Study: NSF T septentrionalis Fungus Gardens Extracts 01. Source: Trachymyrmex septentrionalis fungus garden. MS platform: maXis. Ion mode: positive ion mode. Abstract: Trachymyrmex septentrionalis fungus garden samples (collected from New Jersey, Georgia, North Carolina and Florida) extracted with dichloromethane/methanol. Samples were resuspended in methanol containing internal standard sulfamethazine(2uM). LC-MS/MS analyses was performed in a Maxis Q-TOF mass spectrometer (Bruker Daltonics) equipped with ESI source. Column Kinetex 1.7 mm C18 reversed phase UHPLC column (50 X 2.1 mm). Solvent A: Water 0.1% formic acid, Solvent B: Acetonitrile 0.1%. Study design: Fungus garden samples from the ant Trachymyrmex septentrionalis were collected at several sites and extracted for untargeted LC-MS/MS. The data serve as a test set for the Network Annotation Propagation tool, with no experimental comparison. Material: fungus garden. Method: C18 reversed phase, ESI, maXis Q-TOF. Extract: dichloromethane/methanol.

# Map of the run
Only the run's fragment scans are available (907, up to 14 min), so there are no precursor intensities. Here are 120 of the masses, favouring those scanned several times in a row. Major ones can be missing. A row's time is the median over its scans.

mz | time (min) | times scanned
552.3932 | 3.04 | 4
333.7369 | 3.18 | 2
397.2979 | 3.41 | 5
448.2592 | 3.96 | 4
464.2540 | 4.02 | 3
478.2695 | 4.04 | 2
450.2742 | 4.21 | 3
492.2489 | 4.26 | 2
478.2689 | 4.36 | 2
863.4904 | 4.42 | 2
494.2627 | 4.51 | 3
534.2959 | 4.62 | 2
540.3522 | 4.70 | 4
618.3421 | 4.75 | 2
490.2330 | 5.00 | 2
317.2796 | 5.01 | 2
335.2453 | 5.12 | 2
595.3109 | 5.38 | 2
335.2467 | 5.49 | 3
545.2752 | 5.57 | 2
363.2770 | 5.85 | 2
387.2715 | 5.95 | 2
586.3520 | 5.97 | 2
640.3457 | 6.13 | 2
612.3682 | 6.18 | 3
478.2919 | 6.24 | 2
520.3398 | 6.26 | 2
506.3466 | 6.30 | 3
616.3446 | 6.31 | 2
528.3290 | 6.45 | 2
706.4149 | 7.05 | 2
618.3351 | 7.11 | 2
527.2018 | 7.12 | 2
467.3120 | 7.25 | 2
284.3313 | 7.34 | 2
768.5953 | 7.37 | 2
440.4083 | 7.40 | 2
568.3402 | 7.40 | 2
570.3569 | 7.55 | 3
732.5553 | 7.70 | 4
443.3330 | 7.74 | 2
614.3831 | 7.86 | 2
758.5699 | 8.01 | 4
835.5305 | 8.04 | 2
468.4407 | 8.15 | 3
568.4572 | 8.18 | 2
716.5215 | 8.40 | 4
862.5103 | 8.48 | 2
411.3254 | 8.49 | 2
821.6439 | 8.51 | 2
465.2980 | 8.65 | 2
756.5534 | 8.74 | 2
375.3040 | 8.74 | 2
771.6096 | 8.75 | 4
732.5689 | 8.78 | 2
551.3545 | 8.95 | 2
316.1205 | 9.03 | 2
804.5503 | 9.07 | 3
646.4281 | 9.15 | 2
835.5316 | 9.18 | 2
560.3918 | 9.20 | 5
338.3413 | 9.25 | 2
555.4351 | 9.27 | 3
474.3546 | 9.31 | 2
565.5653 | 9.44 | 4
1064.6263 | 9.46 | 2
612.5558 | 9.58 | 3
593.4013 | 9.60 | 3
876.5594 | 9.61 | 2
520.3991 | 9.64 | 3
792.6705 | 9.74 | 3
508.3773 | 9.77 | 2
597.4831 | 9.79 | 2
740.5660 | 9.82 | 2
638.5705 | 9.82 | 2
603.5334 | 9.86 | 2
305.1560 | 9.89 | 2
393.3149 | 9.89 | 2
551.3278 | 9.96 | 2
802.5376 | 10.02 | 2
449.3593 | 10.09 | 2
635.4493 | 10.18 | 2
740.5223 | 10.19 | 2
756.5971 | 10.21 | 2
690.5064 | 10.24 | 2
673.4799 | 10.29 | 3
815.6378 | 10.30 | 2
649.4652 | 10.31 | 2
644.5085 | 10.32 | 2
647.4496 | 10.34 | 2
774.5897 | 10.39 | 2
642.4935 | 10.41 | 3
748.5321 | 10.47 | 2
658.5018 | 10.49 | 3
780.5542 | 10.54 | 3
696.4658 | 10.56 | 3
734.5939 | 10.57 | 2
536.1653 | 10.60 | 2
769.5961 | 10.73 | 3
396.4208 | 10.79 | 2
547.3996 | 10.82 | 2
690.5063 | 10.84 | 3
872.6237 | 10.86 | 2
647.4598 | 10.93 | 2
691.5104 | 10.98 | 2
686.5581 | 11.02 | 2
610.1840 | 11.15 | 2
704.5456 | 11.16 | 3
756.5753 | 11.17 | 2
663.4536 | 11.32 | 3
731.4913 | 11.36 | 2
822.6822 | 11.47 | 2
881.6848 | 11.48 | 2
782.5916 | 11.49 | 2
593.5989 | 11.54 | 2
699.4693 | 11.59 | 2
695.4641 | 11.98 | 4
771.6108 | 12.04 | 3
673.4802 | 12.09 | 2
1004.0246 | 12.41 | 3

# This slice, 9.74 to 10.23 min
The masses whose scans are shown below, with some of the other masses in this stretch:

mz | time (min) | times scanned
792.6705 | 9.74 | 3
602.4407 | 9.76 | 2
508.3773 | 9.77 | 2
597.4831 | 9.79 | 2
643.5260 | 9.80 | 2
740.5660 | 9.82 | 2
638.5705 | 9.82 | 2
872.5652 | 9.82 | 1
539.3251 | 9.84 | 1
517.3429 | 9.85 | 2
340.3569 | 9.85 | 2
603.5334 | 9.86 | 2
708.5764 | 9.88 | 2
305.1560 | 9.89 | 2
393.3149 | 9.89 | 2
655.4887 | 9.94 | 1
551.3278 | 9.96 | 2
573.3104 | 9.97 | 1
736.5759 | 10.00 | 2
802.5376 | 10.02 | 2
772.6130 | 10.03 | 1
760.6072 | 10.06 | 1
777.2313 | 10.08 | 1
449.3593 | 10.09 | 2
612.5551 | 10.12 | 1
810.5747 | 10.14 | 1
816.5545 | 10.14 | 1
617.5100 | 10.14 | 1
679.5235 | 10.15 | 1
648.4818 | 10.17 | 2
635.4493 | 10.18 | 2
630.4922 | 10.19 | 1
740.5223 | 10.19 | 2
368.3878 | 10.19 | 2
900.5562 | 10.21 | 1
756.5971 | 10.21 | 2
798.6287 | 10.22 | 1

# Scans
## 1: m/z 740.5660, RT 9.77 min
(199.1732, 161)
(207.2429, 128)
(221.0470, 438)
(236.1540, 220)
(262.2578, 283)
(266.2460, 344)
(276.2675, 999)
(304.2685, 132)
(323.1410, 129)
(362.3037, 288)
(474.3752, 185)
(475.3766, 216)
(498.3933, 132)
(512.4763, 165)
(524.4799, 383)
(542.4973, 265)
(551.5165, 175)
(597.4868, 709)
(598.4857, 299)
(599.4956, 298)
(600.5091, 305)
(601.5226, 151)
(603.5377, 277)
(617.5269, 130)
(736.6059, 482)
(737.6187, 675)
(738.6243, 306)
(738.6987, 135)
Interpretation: Best ion formula, uncertain: C42H78NO9+. A better scan would help confirm this.

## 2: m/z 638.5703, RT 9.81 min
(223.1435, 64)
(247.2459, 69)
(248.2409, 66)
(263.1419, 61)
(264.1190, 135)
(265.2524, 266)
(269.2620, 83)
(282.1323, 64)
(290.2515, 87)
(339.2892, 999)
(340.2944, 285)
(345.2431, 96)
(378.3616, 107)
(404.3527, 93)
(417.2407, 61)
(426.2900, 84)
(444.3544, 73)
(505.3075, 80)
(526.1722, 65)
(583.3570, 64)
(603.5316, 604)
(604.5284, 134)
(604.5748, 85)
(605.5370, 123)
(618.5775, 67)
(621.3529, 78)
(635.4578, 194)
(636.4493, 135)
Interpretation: diacylglycerol; DG 18:1_18:1; C39H72O5; [M+NH4]+. Double-bond positions are not determined.
Annotated peaks: 265.2524 = C18H33O+ | 339.2892 = C21H39O3+ | 345.2431 = C22H33O3+ | 603.5316 = C39H71O4+ (loss of H2O + NH3) | 604.5284 = C38H70NO4+

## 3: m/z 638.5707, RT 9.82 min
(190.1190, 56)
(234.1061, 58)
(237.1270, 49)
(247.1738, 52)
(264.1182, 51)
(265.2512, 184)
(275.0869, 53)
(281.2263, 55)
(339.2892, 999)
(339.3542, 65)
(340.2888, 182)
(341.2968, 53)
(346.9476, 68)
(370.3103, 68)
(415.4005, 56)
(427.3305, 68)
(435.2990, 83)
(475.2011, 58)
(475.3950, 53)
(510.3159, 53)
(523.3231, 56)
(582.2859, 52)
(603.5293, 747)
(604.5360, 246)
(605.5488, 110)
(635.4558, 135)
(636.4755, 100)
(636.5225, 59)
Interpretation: C39H76NO5+; most likely C39H72O5 as [M+NH4]+. No structure assigned.

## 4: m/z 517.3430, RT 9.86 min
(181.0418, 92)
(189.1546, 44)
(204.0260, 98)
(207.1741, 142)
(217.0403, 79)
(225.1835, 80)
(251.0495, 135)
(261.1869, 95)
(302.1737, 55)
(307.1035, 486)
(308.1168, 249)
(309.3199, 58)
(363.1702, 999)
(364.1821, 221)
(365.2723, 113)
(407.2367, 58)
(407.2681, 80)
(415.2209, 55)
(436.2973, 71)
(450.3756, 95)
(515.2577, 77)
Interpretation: C31H50O4P+; most likely C31H49O4P as [M+H]+. No structure assigned. (p = 0.88). Likely class: Organic phosphoric acids and derivatives. A better scan would help confirm this.
Candidates for C31H49O4P [M+H]+, with the chance of each: CC(C)OP(=O)(Oc1ccc(C(C)(C)C)cc1C(C)(C)C)Oc1ccc(C(C)(C)C)cc1C(C)(C)C (in silico) (13%) | CCCOP(=O)(Oc1ccc(C(C)(C)C)cc1C(C)(C)C)Oc1ccc(C(C)(C)C)cc1C(C)(C)C (in silico) (6%) | something else (81%)
Annotated peaks: 207.1741 = C14H23O+ | 308.1168 = C16H21O4P+• | 363.1702 = C20H28O4P+

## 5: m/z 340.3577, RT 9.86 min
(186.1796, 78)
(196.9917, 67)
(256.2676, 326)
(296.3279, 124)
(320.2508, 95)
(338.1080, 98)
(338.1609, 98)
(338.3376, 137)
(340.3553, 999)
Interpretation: Best ion formula, uncertain: C22H46NO+. A better scan would help confirm this.

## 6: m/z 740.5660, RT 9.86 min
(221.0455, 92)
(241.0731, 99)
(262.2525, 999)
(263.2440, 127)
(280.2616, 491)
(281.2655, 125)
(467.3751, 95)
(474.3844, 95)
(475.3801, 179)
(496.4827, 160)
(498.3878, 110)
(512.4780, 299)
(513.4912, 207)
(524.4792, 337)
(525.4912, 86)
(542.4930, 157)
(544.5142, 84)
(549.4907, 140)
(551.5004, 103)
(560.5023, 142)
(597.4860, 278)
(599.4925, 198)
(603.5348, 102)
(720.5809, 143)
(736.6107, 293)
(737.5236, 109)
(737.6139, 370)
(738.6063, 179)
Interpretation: Probably HexCer 36:3;O3, C42H77NO9, as [M+H]+. (p = 0.73).
Annotated peaks: 262.2525 = C18H32N+ | 475.3801 = C30H51O4+ | 513.4912 = C35H63NO+• | 542.4930 = C36H64NO2+ | 551.5004 = C35H67O4+ | 560.5023 = C36H66NO3+ | 597.4860 = C39H65O4+ | 603.5348 = C39H71O4+

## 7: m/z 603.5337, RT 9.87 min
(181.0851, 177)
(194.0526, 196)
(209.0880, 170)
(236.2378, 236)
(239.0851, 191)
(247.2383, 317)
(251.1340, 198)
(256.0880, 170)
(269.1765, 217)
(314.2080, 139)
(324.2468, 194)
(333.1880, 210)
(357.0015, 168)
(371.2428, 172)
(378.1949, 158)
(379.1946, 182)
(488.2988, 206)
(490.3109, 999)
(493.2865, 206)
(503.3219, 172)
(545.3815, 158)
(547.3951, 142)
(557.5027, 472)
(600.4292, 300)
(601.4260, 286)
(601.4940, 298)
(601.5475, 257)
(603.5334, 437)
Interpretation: Best ion formula, uncertain: C39H71O4+. Much of the strong signal is not assigned to this ion.

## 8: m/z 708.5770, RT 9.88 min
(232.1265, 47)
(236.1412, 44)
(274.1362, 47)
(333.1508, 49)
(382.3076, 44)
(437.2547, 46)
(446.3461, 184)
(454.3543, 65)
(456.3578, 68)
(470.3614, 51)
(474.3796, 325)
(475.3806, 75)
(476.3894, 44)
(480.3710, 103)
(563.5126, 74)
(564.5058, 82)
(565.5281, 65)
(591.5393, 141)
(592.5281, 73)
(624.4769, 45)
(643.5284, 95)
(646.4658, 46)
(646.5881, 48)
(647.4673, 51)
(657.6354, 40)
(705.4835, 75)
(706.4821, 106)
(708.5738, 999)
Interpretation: Best ion formula, uncertain: C42H78NO7+.

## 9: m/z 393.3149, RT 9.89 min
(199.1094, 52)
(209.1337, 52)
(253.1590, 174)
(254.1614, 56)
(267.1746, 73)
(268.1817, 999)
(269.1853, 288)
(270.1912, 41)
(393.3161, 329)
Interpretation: C28H41O+; most likely C28H40O as [M+H]+. No structure assigned. A better scan would help confirm this. (p = 0.79).
Candidates for C28H40O [M+H]+, with the chance of each: Ergosta-4,6,8(14),22-tetraen-3-one, CC(C)C(C)C=CC(C)C1CCC2=C3C=CC4=CC(=O)CCC4(C)C3CCC21C (22%) | C=C(C=CC(C)C1CCC2C3=CC=C4CCCCC4(C)C3CCC21C)C(C)C=O (5%) | CC(C)C(C)C=CC(C)C1C=CC2C3=C(CCC21C)C1(C)CCC(=O)CC1=CC3 (in silico) (3%) | something else (70%)
Annotated peaks: 253.1590 = C18H21O+ | 267.1746 = C19H23O+ | 268.1817 = C19H24O+• | 393.3161 = precursor

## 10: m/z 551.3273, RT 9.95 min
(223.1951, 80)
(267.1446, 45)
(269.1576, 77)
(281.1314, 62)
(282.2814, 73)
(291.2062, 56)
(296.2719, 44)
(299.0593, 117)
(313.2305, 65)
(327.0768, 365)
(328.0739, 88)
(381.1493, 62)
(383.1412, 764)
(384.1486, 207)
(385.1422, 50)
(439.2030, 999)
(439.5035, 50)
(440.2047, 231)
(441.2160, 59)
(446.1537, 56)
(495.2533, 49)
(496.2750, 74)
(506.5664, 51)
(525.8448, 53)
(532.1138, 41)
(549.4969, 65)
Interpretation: C34H48O4P+; most likely C34H47O4P as [M+H]+. No structure assigned. (p = 0.92).
Candidates for C34H47O4P [M+H]+, with the chance of each: bis(2,4-ditert-butylphenyl) phenyl phosphate, CC(C)(C)c1ccc(OP(=O)(Oc2ccccc2)Oc2ccc(C(C)(C)C)cc2C(C)(C)C)c(C(C)(C)C)c1 (21%) | CC(C)(C)c1ccc(OP(=O)(Oc2ccc(C(C)(C)C)cc2)Oc2ccc(C(C)(C)C)cc2C(C)(C)C)cc1 (in silico) (3%) | something else (76%)
Annotated peaks: 281.1314 = C22H17+ | 327.0768 = C18H16O4P+ | 383.1412 = C22H24O4P+ | 384.1486 = C22H25O4P+• | 439.2030 = C26H32O4P+

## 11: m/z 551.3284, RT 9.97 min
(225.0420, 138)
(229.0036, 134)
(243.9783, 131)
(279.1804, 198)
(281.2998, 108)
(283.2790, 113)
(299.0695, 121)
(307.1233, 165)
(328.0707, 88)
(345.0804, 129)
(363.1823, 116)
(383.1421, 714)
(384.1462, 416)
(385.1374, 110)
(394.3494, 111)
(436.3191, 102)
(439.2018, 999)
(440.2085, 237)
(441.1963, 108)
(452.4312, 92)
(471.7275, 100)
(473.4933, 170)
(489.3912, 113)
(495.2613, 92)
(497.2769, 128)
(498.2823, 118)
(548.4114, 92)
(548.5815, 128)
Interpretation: Best ion formula, uncertain: C34H48O4P+.

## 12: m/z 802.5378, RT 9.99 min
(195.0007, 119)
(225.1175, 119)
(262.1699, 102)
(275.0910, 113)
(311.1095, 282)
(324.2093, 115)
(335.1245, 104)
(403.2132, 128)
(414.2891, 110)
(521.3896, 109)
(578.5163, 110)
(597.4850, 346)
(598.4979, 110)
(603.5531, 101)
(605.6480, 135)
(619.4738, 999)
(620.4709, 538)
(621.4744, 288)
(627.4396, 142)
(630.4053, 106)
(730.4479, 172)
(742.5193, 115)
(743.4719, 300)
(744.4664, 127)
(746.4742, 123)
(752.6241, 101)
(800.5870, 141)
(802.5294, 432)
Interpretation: Tentatively the lipid PC 36:5 (C44H78NO8P, [M+Na]+). A better scan would help confirm this. (p = 0.69).
Annotated peaks: 275.0910 = C15H15O5+ | 619.4738 = C41H63O4+ | 744.4664 = C41H70NaO8P+• | 746.4742 = C40H70NNaO8P+ (loss of C4H8) | 802.5294 = precursor

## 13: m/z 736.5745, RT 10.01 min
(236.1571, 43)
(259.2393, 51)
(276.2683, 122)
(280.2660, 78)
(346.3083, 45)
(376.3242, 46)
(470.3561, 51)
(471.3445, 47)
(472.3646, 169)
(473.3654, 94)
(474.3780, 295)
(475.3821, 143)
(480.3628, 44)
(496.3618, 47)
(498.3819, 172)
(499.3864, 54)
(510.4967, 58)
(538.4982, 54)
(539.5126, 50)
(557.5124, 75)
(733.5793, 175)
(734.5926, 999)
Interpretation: Best ion formula, uncertain: C43H78NO8+. A better scan would help confirm this.

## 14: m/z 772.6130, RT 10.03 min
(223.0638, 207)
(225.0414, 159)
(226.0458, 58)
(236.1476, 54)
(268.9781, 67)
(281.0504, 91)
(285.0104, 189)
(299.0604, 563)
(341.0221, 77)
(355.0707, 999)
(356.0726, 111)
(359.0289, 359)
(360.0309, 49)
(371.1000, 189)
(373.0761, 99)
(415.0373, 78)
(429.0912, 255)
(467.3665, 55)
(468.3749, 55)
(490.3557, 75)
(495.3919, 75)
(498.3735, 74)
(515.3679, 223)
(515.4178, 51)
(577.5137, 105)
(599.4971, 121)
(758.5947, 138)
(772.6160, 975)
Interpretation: Likely siloxane background ion. (p = 0.95)

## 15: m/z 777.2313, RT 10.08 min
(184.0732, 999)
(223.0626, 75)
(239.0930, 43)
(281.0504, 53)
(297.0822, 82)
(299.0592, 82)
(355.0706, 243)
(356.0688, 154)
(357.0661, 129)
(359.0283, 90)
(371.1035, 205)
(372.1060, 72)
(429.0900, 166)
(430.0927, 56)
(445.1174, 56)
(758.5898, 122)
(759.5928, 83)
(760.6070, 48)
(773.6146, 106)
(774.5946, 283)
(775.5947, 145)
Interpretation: Likely siloxane background ion. (p = 0.95)

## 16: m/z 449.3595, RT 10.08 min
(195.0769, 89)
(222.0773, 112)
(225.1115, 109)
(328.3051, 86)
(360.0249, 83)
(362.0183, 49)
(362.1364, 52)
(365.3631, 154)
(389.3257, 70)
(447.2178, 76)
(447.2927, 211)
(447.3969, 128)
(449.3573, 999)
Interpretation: Best ion formula, uncertain: C26H50NaO4+. This ion alone may not settle the call.

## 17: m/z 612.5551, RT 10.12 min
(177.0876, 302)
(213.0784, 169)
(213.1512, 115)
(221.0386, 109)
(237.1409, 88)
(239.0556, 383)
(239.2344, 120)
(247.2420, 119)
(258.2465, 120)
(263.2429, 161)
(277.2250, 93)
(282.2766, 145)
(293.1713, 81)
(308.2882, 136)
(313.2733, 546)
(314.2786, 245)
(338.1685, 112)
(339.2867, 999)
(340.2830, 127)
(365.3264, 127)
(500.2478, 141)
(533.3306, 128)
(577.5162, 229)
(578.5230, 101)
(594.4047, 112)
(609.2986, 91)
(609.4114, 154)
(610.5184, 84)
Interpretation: Lipid: DG 16:0_18:1 (C37H70O5, [M+NH4]+). Chain lengths come from the fragments; sn-positions and double-bond positions are open.
Annotated peaks: 213.1512 = C15H19N+• | 247.2420 = C18H31+ | 313.2733 = C19H37O3+ | 340.2830 = C20H38NO3+ | 577.5162 = C37H69O4+ (loss of H2O + NH3)

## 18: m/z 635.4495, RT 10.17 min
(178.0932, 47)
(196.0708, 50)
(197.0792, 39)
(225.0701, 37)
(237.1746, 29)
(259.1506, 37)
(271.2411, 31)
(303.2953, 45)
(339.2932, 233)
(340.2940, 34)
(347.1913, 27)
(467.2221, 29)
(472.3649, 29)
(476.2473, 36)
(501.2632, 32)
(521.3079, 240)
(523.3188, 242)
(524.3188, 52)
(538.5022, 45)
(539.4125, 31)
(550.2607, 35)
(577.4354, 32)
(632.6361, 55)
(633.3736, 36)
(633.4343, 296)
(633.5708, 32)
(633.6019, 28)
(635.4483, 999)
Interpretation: Best ion formula, uncertain: C35H64NaO8+. This ion alone may not settle the call.

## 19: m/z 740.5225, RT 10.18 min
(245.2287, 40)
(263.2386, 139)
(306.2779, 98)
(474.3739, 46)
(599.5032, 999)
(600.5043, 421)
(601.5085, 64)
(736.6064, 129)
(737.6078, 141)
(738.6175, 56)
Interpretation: Lipid: PE 36:4 (C41H74NO8P, [M+H]+).
Annotated peaks: 306.2779 = C20H36NO+ | 599.5032 = C39H67O4+

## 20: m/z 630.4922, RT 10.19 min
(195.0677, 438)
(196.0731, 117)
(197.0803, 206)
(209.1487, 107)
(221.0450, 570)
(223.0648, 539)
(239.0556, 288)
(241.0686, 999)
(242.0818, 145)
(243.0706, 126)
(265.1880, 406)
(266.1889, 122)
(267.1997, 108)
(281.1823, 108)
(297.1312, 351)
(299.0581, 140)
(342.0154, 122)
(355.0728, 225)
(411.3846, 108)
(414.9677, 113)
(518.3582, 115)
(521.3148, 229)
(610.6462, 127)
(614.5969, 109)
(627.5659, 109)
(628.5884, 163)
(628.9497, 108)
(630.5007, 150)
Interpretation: Best ion formula, uncertain: C35H68NO8+.

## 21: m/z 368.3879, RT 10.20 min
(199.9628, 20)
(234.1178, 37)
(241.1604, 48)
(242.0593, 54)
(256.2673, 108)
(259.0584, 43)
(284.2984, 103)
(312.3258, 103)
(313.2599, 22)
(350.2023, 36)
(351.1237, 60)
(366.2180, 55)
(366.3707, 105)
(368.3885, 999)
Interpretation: Best ion formula, uncertain: C24H50NO+.

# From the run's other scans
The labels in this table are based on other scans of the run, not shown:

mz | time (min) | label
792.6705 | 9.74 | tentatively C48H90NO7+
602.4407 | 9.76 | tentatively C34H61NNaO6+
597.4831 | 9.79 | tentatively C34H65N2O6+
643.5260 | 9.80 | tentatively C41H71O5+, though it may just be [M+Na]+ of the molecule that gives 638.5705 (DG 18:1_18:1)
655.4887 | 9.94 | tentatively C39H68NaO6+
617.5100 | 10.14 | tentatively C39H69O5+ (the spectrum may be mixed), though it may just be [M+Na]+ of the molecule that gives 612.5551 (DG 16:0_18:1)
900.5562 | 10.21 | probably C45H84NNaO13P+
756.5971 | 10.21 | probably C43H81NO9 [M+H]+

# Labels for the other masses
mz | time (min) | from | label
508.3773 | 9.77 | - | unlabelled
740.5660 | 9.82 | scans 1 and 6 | likely HexCer 36:3;O3, C42H77NO9 [M+H]+
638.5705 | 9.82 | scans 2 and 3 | DG 18:1_18:1, C39H72O5 [M+NH4]+
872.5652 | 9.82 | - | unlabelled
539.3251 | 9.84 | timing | probably [M+Na]+ of the molecule that gives 517.3429 (C31H49O4P)
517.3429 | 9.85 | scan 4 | probably C31H49O4P [M+H]+
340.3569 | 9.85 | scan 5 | tentatively C22H46NO+
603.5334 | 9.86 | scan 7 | tentatively C39H71O4+ (the spectrum may be mixed)
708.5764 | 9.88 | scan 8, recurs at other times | tentatively C42H78NO7+ (perhaps background, or a peak's tail)
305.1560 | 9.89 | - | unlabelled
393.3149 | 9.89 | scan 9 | probably C28H40O [M+H]+
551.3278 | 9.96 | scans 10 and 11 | probably C34H47O4P [M+H]+
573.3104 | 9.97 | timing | probably [M+Na]+ of the molecule that gives 551.3278 (C34H47O4P)
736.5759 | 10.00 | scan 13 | tentatively C43H78NO8+
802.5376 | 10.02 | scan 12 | tentatively PC 36:5, C44H78NO8P [M+Na]+
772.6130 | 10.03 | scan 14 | probably a siloxane background ion
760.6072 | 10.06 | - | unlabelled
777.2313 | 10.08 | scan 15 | probably a siloxane background ion
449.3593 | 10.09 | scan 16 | tentatively C26H50NaO4+
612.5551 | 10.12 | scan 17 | DG 16:0_18:1, C37H70O5 [M+NH4]+
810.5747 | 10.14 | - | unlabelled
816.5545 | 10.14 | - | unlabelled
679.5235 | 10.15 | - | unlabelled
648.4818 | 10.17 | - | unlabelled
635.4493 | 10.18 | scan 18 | tentatively C35H64NaO8+
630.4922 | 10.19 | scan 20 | tentatively C35H68NO8+
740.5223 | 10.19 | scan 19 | PE 36:4, C41H74NO8P [M+H]+
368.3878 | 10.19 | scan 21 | tentatively C24H50NO+
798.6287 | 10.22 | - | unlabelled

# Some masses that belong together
- At 9.85 min, 2 masses probably come from one molecule, C31H49O4P: 517.3429 [M+H]+ and 539.3251 [M+Na]+.
- At 9.96 min, 2 masses probably come from one molecule, C34H47O4P: 551.3278 [M+H]+ and 573.3104 [M+Na]+.